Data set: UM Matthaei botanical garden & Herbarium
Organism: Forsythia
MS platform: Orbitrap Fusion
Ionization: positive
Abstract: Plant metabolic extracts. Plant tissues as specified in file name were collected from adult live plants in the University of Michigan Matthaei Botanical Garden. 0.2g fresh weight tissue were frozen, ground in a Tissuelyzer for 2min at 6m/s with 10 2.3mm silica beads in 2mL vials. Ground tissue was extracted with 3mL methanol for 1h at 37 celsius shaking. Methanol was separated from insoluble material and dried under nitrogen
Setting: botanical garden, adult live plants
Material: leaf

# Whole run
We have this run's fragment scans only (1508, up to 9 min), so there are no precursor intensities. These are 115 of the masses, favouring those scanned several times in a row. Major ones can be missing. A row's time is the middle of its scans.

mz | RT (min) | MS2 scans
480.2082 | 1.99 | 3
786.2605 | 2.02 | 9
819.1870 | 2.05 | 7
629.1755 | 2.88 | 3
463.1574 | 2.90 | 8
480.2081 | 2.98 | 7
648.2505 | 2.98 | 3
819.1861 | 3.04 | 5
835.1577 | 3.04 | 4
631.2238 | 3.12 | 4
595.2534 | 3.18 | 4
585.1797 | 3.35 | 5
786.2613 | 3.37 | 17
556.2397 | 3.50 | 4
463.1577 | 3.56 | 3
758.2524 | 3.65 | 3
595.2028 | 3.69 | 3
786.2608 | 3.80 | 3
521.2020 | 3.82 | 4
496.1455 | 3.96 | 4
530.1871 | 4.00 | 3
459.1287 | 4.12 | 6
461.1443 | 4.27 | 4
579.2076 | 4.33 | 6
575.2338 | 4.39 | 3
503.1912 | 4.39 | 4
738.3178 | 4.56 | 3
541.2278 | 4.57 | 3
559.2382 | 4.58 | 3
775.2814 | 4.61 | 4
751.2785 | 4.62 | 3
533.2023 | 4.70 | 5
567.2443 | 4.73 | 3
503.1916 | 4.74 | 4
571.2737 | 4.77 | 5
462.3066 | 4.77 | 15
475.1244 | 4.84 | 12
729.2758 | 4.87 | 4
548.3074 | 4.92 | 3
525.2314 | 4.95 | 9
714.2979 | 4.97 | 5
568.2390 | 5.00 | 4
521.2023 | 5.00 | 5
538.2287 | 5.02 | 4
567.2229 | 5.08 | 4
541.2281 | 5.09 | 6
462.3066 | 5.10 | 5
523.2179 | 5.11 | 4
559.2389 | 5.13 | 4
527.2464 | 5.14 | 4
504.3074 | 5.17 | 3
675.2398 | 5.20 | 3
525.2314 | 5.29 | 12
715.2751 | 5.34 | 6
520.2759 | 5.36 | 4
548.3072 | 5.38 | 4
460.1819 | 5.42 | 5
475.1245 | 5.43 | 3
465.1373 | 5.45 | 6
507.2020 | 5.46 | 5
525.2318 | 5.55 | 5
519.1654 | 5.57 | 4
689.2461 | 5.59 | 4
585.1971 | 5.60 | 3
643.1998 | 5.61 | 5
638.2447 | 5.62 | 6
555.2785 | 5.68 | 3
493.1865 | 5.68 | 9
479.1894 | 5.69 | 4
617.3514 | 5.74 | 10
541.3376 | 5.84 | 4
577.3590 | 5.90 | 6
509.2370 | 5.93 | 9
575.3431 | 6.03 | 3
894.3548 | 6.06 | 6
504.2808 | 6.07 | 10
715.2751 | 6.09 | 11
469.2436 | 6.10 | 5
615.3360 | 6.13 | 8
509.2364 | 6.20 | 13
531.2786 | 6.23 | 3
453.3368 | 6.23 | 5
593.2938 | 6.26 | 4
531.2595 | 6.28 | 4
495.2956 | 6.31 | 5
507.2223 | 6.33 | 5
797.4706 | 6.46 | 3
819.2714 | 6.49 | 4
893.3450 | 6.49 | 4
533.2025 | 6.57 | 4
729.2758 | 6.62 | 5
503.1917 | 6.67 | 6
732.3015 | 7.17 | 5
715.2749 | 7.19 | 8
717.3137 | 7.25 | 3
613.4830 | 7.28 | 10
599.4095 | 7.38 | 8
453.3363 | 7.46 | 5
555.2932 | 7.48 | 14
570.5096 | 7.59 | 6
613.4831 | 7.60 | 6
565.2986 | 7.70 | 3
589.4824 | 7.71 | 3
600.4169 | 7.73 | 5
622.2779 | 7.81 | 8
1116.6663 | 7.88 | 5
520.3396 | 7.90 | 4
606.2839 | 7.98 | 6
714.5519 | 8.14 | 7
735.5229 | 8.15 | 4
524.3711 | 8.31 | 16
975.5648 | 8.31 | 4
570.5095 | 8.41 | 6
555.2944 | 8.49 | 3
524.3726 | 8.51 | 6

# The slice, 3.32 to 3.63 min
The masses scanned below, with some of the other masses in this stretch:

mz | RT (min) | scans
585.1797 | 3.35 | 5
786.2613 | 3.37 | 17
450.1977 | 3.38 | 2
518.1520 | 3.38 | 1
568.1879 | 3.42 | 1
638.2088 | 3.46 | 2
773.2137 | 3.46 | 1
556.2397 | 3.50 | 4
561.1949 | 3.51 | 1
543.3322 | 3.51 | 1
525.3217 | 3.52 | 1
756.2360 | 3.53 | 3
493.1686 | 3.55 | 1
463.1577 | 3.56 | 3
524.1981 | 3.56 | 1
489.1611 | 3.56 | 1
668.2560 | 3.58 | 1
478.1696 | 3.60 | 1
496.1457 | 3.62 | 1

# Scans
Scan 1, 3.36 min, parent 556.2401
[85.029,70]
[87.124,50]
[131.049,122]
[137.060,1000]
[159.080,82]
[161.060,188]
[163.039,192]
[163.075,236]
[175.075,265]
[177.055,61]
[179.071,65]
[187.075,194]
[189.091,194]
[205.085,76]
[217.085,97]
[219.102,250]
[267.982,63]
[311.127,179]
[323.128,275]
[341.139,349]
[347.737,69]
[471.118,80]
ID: Level 3: C26H34O12 | [M+NH4]+ | COc1cc(C(O)C2COC(c3ccc(OC4OC(CO)C(O)C(O)C4O)c(OC)c3)C2CO)ccc1O or isomer The isomer olivil 4-O-glucopyranoside (COc1cc(CC2(O)COC(c3ccc(OC4OC(CO)C(O)C(O)C4O)c(OC)c3)C2CO)ccc1O) fits about as well. Compound class: Lignans, neolignans and related compounds / Lignan glycosides.
Annotated peaks:
- 189.091: C12H13O2+
- 187.075: C12H11O2+
- 175.075: C11H11O2+
- 163.075: C10H11O2+
- 137.060: C8H9O2+

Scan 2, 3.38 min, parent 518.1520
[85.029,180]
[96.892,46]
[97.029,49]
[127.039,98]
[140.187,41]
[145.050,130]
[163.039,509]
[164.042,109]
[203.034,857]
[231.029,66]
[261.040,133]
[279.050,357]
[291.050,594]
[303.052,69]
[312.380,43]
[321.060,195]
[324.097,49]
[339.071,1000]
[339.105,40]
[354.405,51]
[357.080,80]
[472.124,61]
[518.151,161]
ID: Likely formula C21H24O14 ([M+NH4]+, ion C21H28NO14+). Estimated probability 0.97.
Annotated peaks:
- 518.151: precursor
- 339.071: C15H15O9+
- 321.060: C15H13O8+
- 291.050: C14H11O7+
- 279.050: C13H11O7+
- 261.040: C13H9O6+
- 231.029: C12H7O5+
- 203.034: C11H7O4+
- 163.039: C9H7O3+
- 145.050: C6H9O4+
- 127.039: C6H7O3+
- 97.029: C5H5O2+
- 85.029: C4H5O2+

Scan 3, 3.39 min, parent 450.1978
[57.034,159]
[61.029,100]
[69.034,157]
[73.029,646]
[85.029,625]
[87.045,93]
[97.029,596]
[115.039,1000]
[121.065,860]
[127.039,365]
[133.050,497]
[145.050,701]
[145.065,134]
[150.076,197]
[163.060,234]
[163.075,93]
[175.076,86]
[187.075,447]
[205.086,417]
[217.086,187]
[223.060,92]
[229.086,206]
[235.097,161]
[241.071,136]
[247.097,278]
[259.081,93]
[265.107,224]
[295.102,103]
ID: [M+NH4]+ of C19H28O11; a weak lead is OCC1OC(OCCc2ccc(O)cc2)C(OC2OCC(O)C(O)C2O)C(O)C1O or something close to it. Estimated probability 0.52. Likely class: Organooxygen compounds.
Chance of each structure for C19H28O11 [M+NH4]+:
- OCC1OC(OCCc2ccc(O)cc2)C(OC2OCC(O)C(O)C2O)C(O)C1O (29%)
- OCCc1ccc(OC2OC(COC3OCC(O)C(O)C3O)C(O)C(O)C2O)cc1 (9%)
- Oc1ccc(CCOC2OC(COC3OCC(O)C(O)C3O)C(O)C(O)C2O)cc1 (8%)
- Darendoside A, OCC1OC(OCCc2ccc(O)cc2)C(OC2OCC(O)(CO)C2O)C(O)C1O (3%)
- something else (51%)
Annotated peaks:
- 295.102: C11H19O9+
- 259.081: C11H15O7+
- 247.097: C14H15O4+
- 241.071: C11H13O6+
- 235.097: C13H15O4+
- 229.086: C14H13O3+
- 223.060: C11H11O5+
- 217.086: C13H13O3+
- 205.086: C12H13O3+
- 187.075: C12H11O2+
- 175.076: C11H11O2+
- 163.075: C10H11O2+
- 163.060: C6H11O5+
- 150.076: C5H12NO4+
- 145.065: C10H9O+
- 145.050: C6H9O4+
- 133.050: C5H9O4+
- 127.039: C6H7O3+
- 121.065: C8H9O+
- 115.039: C5H7O3+
- 97.029: C5H5O2+
- 87.045: C4H7O2+
- 85.029: C4H5O2+
- 73.029: C3H5O2+
- 69.034: C4H5O+
- 61.029: C2H5O2+
- 57.034: C3H5O+

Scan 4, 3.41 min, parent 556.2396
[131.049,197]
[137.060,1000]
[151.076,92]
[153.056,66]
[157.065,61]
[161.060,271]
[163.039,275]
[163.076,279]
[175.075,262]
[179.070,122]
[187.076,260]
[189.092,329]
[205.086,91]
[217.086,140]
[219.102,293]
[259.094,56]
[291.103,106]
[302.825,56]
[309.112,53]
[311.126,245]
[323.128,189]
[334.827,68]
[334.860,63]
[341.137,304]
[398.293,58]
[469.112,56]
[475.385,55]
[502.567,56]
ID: Likely COc1cc(C(O)C2COC(c3ccc(OC4OC(CO)C(O)C(O)C4O)c(OC)c3)C2CO)ccc1O or a close isomer (C26H34O12, [M+NH4]+). Estimated probability 0.90. Likely class: Lignan glycosides.
Chance of each structure for C26H34O12 [M+NH4]+:
- olivil 4-O-glucopyranoside, COc1cc(CC2(O)COC(c3ccc(OC4OC(CO)C(O)C(O)C4O)c(OC)c3)C2CO)ccc1O (8%)
- COc1cc(C(O)C2COC(c3ccc(OC4OC(CO)C(O)C(O)C4O)c(OC)c3)C2CO)ccc1O (8%)
- Olivil 4'-O-glucoside, COc1cc(C2OCC(O)(Cc3ccc(OC4OC(CO)C(O)C(O)C4O)c(OC)c3)C2CO)ccc1O (6%)
- COc1cc2c(cc1O)CC(O)(CO)C(CO)C2c1ccc(OC2OC(CO)C(O)C(O)C2O)c(OC)c1 (5%)
- Tanegoside (Not validated), COc1cc(C2OCC(C(OC3OC(CO)C(O)C(O)C3O)c3ccc(O)c(OC)c3)C2CO)ccc1O (4%)
- something else (69%)
Annotated peaks:
- 291.103: C19H15O3+
- 219.102: C13H15O3+
- 217.086: C13H13O3+
- 205.086: C12H13O3+
- 189.092: C12H13O2+
- 187.076: C12H11O2+
- 179.070: C10H11O3+
- 175.075: C11H11O2+
- 163.076: C10H11O2+
- 163.039: C9H7O3+
- 161.060: C10H9O2+
- 157.065: C11H9O+
- 153.056: C8H9O3+
- 151.076: C9H11O2+
- 137.060: C8H9O2+
- 131.049: C9H7O+

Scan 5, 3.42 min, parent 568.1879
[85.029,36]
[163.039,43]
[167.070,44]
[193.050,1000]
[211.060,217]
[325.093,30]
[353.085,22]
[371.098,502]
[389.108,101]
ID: Ion formula C22H34NO16+; adduct and structure open. Estimated probability 0.98.
Annotated peaks:
- 389.108: C16H21O11+
- 371.098: C16H19O10+
- 211.060: C10H11O5+
- 193.050: C10H9O4+
- 167.070: C9H11O3+
- 163.039: C9H7O3+

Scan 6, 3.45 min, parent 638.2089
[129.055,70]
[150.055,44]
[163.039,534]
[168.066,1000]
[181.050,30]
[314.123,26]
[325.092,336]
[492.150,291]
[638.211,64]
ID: Ion formula C29H36NO15+; adduct and structure open. Estimated probability 0.99.
Annotated peaks:
- 638.211: precursor
- 325.092: C15H17O8+
- 168.066: C8H10NO3+
- 163.039: C9H7O3+
- 150.055: C8H8NO2+
- 129.055: C6H9O3+

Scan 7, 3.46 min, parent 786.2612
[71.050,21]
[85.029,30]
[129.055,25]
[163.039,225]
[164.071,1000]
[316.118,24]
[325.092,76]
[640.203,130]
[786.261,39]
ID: Likely formula C38H43NO17 ([M+H]+, ion C38H44NO17+). Estimated probability 0.98. Likely class: Cinnamic acids and derivatives.
Annotated peaks:
- 786.261: precursor
- 640.203: C32H34NO13+
- 325.092: C15H17O8+
- 164.071: C9H10NO2+
- 163.039: C9H7O3+

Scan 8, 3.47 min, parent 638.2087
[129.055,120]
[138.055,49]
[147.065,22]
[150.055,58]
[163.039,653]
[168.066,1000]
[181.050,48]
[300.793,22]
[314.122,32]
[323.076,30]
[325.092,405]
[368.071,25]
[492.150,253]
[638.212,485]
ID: Ion formula C29H36NO15+; adduct and structure open. Estimated probability 0.99.
Annotated peaks:
- 638.212: precursor
- 492.150: C23H26NO11+
- 325.092: C15H17O8+
- 181.050: C9H9O4+
- 168.066: C8H10NO3+
- 163.039: C9H7O3+
- 150.055: C8H8NO2+
- 138.055: C7H8NO2+
- 129.055: C6H9O3+

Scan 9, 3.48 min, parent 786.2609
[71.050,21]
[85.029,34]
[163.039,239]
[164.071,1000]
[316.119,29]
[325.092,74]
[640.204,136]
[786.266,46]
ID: Likely formula C38H43NO17 ([M+H]+, ion C38H44NO17+). Estimated probability 0.98. Likely class: Cinnamic acids and derivatives.
Annotated peaks:
- 786.266: precursor
- 640.204: C32H34NO13+
- 325.092: C15H17O8+
- 164.071: C9H10NO2+
- 163.039: C9H7O3+

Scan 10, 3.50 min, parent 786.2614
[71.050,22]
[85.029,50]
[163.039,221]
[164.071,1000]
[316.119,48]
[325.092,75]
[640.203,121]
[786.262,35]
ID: Likely formula C38H43NO17 ([M+H]+, ion C38H44NO17+). Estimated probability 0.98. Likely class: Cinnamic acids and derivatives.
Annotated peaks:
- 786.262: precursor
- 640.203: C32H34NO13+
- 325.092: C15H17O8+
- 316.119: C17H18NO5+
- 164.071: C9H10NO2+
- 163.039: C9H7O3+
- 85.029: C4H5O2+

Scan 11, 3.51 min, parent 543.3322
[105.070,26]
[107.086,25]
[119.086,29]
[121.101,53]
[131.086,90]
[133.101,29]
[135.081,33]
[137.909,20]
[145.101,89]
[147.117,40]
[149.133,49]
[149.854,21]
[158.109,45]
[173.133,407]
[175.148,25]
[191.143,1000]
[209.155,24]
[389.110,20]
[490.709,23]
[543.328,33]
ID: Ranked ion formulas (unconfirmed): C32H47O7+, score 0.79. If right, neutral C32H46O7, [M+H]+. Under C32H47O7+: assigned ions: 191.143 C13H19O+, 173.133 C13H17+, 149.133 C11H17+, 147.117 C11H15+, 145.101 C11H13+, 131.086 C10H11+, 121.101 C9H13+.

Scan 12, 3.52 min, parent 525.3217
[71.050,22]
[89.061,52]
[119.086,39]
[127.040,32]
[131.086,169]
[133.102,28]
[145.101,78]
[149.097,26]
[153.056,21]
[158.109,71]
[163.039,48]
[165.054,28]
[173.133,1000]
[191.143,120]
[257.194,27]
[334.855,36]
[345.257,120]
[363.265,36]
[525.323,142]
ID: Fragments with one fitting formula: 173.133 C13H17+, 145.101 C11H13+, 131.086 C10H11+, 89.061 C4H9O2+.

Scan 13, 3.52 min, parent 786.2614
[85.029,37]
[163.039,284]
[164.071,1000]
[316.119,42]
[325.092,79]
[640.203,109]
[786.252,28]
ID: Likely formula C38H43NO17 ([M+H]+, ion C38H44NO17+). Estimated probability 0.98. Likely class: Cinnamic acids and derivatives.
Annotated peaks:
- 640.203: C32H34NO13+
- 325.092: C15H17O8+
- 316.119: C17H18NO5+
- 164.071: C9H10NO2+
- 163.039: C9H7O3+

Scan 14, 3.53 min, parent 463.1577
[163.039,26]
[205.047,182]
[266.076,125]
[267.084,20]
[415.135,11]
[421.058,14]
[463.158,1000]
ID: [M+Na]+ of C21H28O10; best candidate, uncertain: COc1cc(C(O)C(CO)Oc2c(OC)cc(C(O)C(O)CO)cc2OC)ccc1O. Estimated probability 0.60.
Chance of each structure for C21H28O10 [M+Na]+:
- COc1cc(C(O)C(CO)Oc2c(OC)cc(C(O)C(O)CO)cc2OC)ccc1O (60%)
- something else (40%)
Annotated peaks:
- 463.158: precursor
- 267.084: C11H16NaO6+
- 266.076: C11H15NaO6+•
- 205.047: C9H10NaO4+
- 163.039: C9H7O3+

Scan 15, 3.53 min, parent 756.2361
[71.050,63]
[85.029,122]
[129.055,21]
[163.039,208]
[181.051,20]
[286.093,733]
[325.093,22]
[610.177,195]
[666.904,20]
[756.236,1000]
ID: Ranked ion formulas (unconfirmed): C33H42NO19+, score 0.82. Under C33H42NO19+: fragments: 610.177 C27H32NO15+, 286.093 C12H16NO7+, 163.039 C9H7O3+, 85.029 C4H5O2+, 71.050 C4H7O+.

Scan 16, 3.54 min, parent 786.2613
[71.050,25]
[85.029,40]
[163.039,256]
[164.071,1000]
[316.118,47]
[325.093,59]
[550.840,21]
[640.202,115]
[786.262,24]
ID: Likely formula C38H43NO17 ([M+H]+, ion C38H44NO17+). Estimated probability 0.98. Likely class: Cinnamic acids and derivatives.
Annotated peaks:
- 786.262: precursor
- 325.093: C15H17O8+
- 164.071: C9H10NO2+
- 163.039: C9H7O3+

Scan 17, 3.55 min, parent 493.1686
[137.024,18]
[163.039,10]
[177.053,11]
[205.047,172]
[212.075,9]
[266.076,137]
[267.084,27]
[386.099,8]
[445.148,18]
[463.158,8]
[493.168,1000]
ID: Likely formula C22H30O11 ([M+Na]+, ion C22H30NaO11+). Estimated probability 0.97.
Chance of each structure for C22H30O11 [M+Na]+:
- COc1cc(C(O)C(CO)Oc2c(OC)cc(C(O)C(O)CO)cc2OC)cc(OC)c1O (in silico) (18%)
- something else (82%)
Annotated peaks:
- 493.168: precursor
- 463.158: C21H28NaO10+ (CH2O lost)
- 445.148: C21H26NaO9+ (CH4O2 lost)
- 267.084: C11H16NaO6+
- 266.076: C11H15NaO6+•
- 205.047: C9H10NaO4+
- 177.053: C8H10NaO3+
- 163.039: C9H7O3+
- 137.024: C7H5O3+

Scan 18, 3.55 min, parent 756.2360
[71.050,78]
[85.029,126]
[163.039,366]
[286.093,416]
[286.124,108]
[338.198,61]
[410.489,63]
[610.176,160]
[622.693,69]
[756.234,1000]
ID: Fragments with one fitting formula: 85.029 C4H5O2+, 71.050 C4H7O+.

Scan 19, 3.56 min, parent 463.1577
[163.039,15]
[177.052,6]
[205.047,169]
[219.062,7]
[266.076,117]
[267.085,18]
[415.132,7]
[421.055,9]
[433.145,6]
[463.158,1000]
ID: [M+Na]+ of C21H28O10; best candidate, uncertain: COc1cc(C(O)C(CO)Oc2c(OC)cc(C(O)C(O)CO)cc2OC)ccc1O. Estimated probability 0.60.
Chance of each structure for C21H28O10 [M+Na]+:
- COc1cc(C(O)C(CO)Oc2c(OC)cc(C(O)C(O)CO)cc2OC)ccc1O (60%)
- something else (40%)
Annotated peaks:
- 463.158: precursor
- 267.085: C11H16NaO6+
- 266.076: C11H15NaO6+•
- 205.047: C9H10NaO4+
- 163.039: C9H7O3+

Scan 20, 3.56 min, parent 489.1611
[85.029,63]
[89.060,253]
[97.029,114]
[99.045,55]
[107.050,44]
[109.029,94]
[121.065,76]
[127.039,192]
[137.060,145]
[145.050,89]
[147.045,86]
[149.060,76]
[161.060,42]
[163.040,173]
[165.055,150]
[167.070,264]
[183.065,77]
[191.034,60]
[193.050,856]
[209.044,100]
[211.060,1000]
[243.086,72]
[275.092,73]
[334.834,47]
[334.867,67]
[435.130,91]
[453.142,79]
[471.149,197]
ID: Ion formula C21H29O13+; adduct and structure open. Estimated probability 0.97.
Annotated peaks:
- 471.149: C21H27O12+ (H2O lost)
- 453.142: C21H25O11+ (2 H2O lost)
- 435.130: C21H23O10+ (3 H2O lost)
- 275.092: C15H15O5+
- 211.060: C10H11O5+
- 209.044: C10H9O5+
- 193.050: C10H9O4+
- 191.034: C10H7O4+
- 183.065: C9H11O4+
- 167.070: C9H11O3+
- 165.055: C9H9O3+
- 163.040: C9H7O3+
- 161.060: C10H9O2+
- 149.060: C9H9O2+
- 147.045: C9H7O2+
- 145.050: C6H9O4+
- 137.060: C8H9O2+
- 127.039: C6H7O3+
- 121.065: C8H9O+
- 109.029: C6H5O2+
- 107.050: C7H7O+
- 99.045: C5H7O2+
- 97.029: C5H5O2+
- 89.060: C4H9O2+
- 85.029: C4H5O2+

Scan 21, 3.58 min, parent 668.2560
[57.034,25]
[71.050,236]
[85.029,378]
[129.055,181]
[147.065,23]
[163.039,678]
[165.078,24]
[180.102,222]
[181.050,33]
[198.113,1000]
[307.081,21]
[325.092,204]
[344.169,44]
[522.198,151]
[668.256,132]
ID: Likely formula C31H41NO15 ([M+H]+, ion C31H42NO15+). Estimated probability 0.87.
Annotated peaks:
- 668.256: precursor
- 522.198: C25H32NO11+
- 325.092: C15H17O8+
- 198.113: C10H16NO3+
- 180.102: C10H14NO2+
- 163.039: C9H7O3+
- 129.055: C6H9O3+
- 85.029: C4H5O2+
- 71.050: C4H7O+

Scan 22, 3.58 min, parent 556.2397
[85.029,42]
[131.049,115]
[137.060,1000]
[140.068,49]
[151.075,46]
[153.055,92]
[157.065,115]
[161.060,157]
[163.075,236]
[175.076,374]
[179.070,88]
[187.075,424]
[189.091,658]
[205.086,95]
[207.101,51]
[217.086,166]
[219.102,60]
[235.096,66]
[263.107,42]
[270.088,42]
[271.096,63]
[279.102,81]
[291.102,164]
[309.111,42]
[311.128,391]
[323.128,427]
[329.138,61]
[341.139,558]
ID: [M+NH4]+ of C26H34O12; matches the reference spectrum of O(C)c1cc(C2OCC(C(O)c3ccc(O)c(OC)c3)C2CO)ccc1OC1OC(CO)C(O)C(O)C1O. No standard was run, so an isomer is possible. (Lignans, neolignans and related compounds > Lignan glycosides).
Annotated peaks:
- 291.102: C19H15O3+
- 279.102: C18H15O3+
- 271.096: C16H15O4+
- 217.086: C13H13O3+
- 207.101: C12H15O3+
- 205.086: C12H13O3+
- 189.091: C12H13O2+
- 187.075: C12H11O2+
- 175.076: C11H11O2+
- 163.075: C10H11O2+
- 157.065: C11H9O+
- 153.055: C8H9O3+
- 137.060: C8H9O2+

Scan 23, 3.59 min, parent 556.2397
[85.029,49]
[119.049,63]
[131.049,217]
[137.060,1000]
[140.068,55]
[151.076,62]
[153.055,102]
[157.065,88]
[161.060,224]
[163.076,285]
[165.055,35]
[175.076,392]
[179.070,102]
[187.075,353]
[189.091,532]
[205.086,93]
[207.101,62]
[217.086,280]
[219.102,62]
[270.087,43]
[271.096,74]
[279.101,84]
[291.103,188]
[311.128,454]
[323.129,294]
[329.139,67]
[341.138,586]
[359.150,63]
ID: Level 2: C26H34O12 | [M+NH4]+ | COc1cc(C(O)C2COC(c3ccc(OC4OC(CO)C(O)C(O)C4O)c(OC)c3)C2CO)ccc1O Isomers are not excluded. Class: Lignan glycosides.
Annotated peaks:
- 291.103: C19H15O3+
- 217.086: C13H13O3+
- 205.086: C12H13O3+
- 189.091: C12H13O2+
- 187.075: C12H11O2+
- 175.076: C11H11O2+
- 163.076: C10H11O2+
- 157.065: C11H9O+
- 153.055: C8H9O3+
- 137.060: C8H9O2+

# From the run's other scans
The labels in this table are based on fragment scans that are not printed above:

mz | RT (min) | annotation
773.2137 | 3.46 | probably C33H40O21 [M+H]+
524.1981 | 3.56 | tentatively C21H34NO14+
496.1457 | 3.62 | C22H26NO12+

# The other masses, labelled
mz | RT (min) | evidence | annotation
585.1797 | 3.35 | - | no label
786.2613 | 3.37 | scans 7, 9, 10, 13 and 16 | probably C38H43NO17 [M+H]+
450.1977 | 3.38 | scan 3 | tentatively OCC1OC(OCCc2ccc(O)cc2)C(OC2OCC(O)C(O)C2O)C(O)C1O or an isomer, C19H28O11 [M+NH4]+
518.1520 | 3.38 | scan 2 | probably C21H24O14 [M+NH4]+
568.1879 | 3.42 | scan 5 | C22H34NO16+
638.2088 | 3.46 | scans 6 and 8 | C29H36NO15+
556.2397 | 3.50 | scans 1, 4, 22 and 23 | likely COc1cc(C(O)C2COC(c3ccc(OC4OC(CO)C(O)C(O)C4O)c(OC)c3)C2CO)ccc1O or an isomer, C26H34O12 [M+NH4]+
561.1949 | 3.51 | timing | probably [M+Na]+ of the molecule that gives 556.2397 (C26H34O12)
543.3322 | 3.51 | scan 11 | no label
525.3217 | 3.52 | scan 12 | no label
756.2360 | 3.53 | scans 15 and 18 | no label
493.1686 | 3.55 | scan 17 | probably C22H30O11 [M+Na]+
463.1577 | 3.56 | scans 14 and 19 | tentatively COc1cc(C(O)C(CO)Oc2c(OC)cc(C(O)C(O)CO)cc2OC)ccc1O, C21H28O10 [M+Na]+
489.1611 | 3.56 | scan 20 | C21H29O13+
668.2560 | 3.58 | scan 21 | probably C31H41NO15 [M+H]+
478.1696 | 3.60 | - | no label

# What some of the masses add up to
- At 3.50 min, 2 masses probably come from one molecule, likely COc1cc(C(O)C2COC(c3ccc(OC4OC(CO)C(O)C(O)C4O)c(OC)c3)C2CO)ccc1O or an isomer (C26H34O12): 556.2397 [M+NH4]+ and 561.1949 [M+Na]+.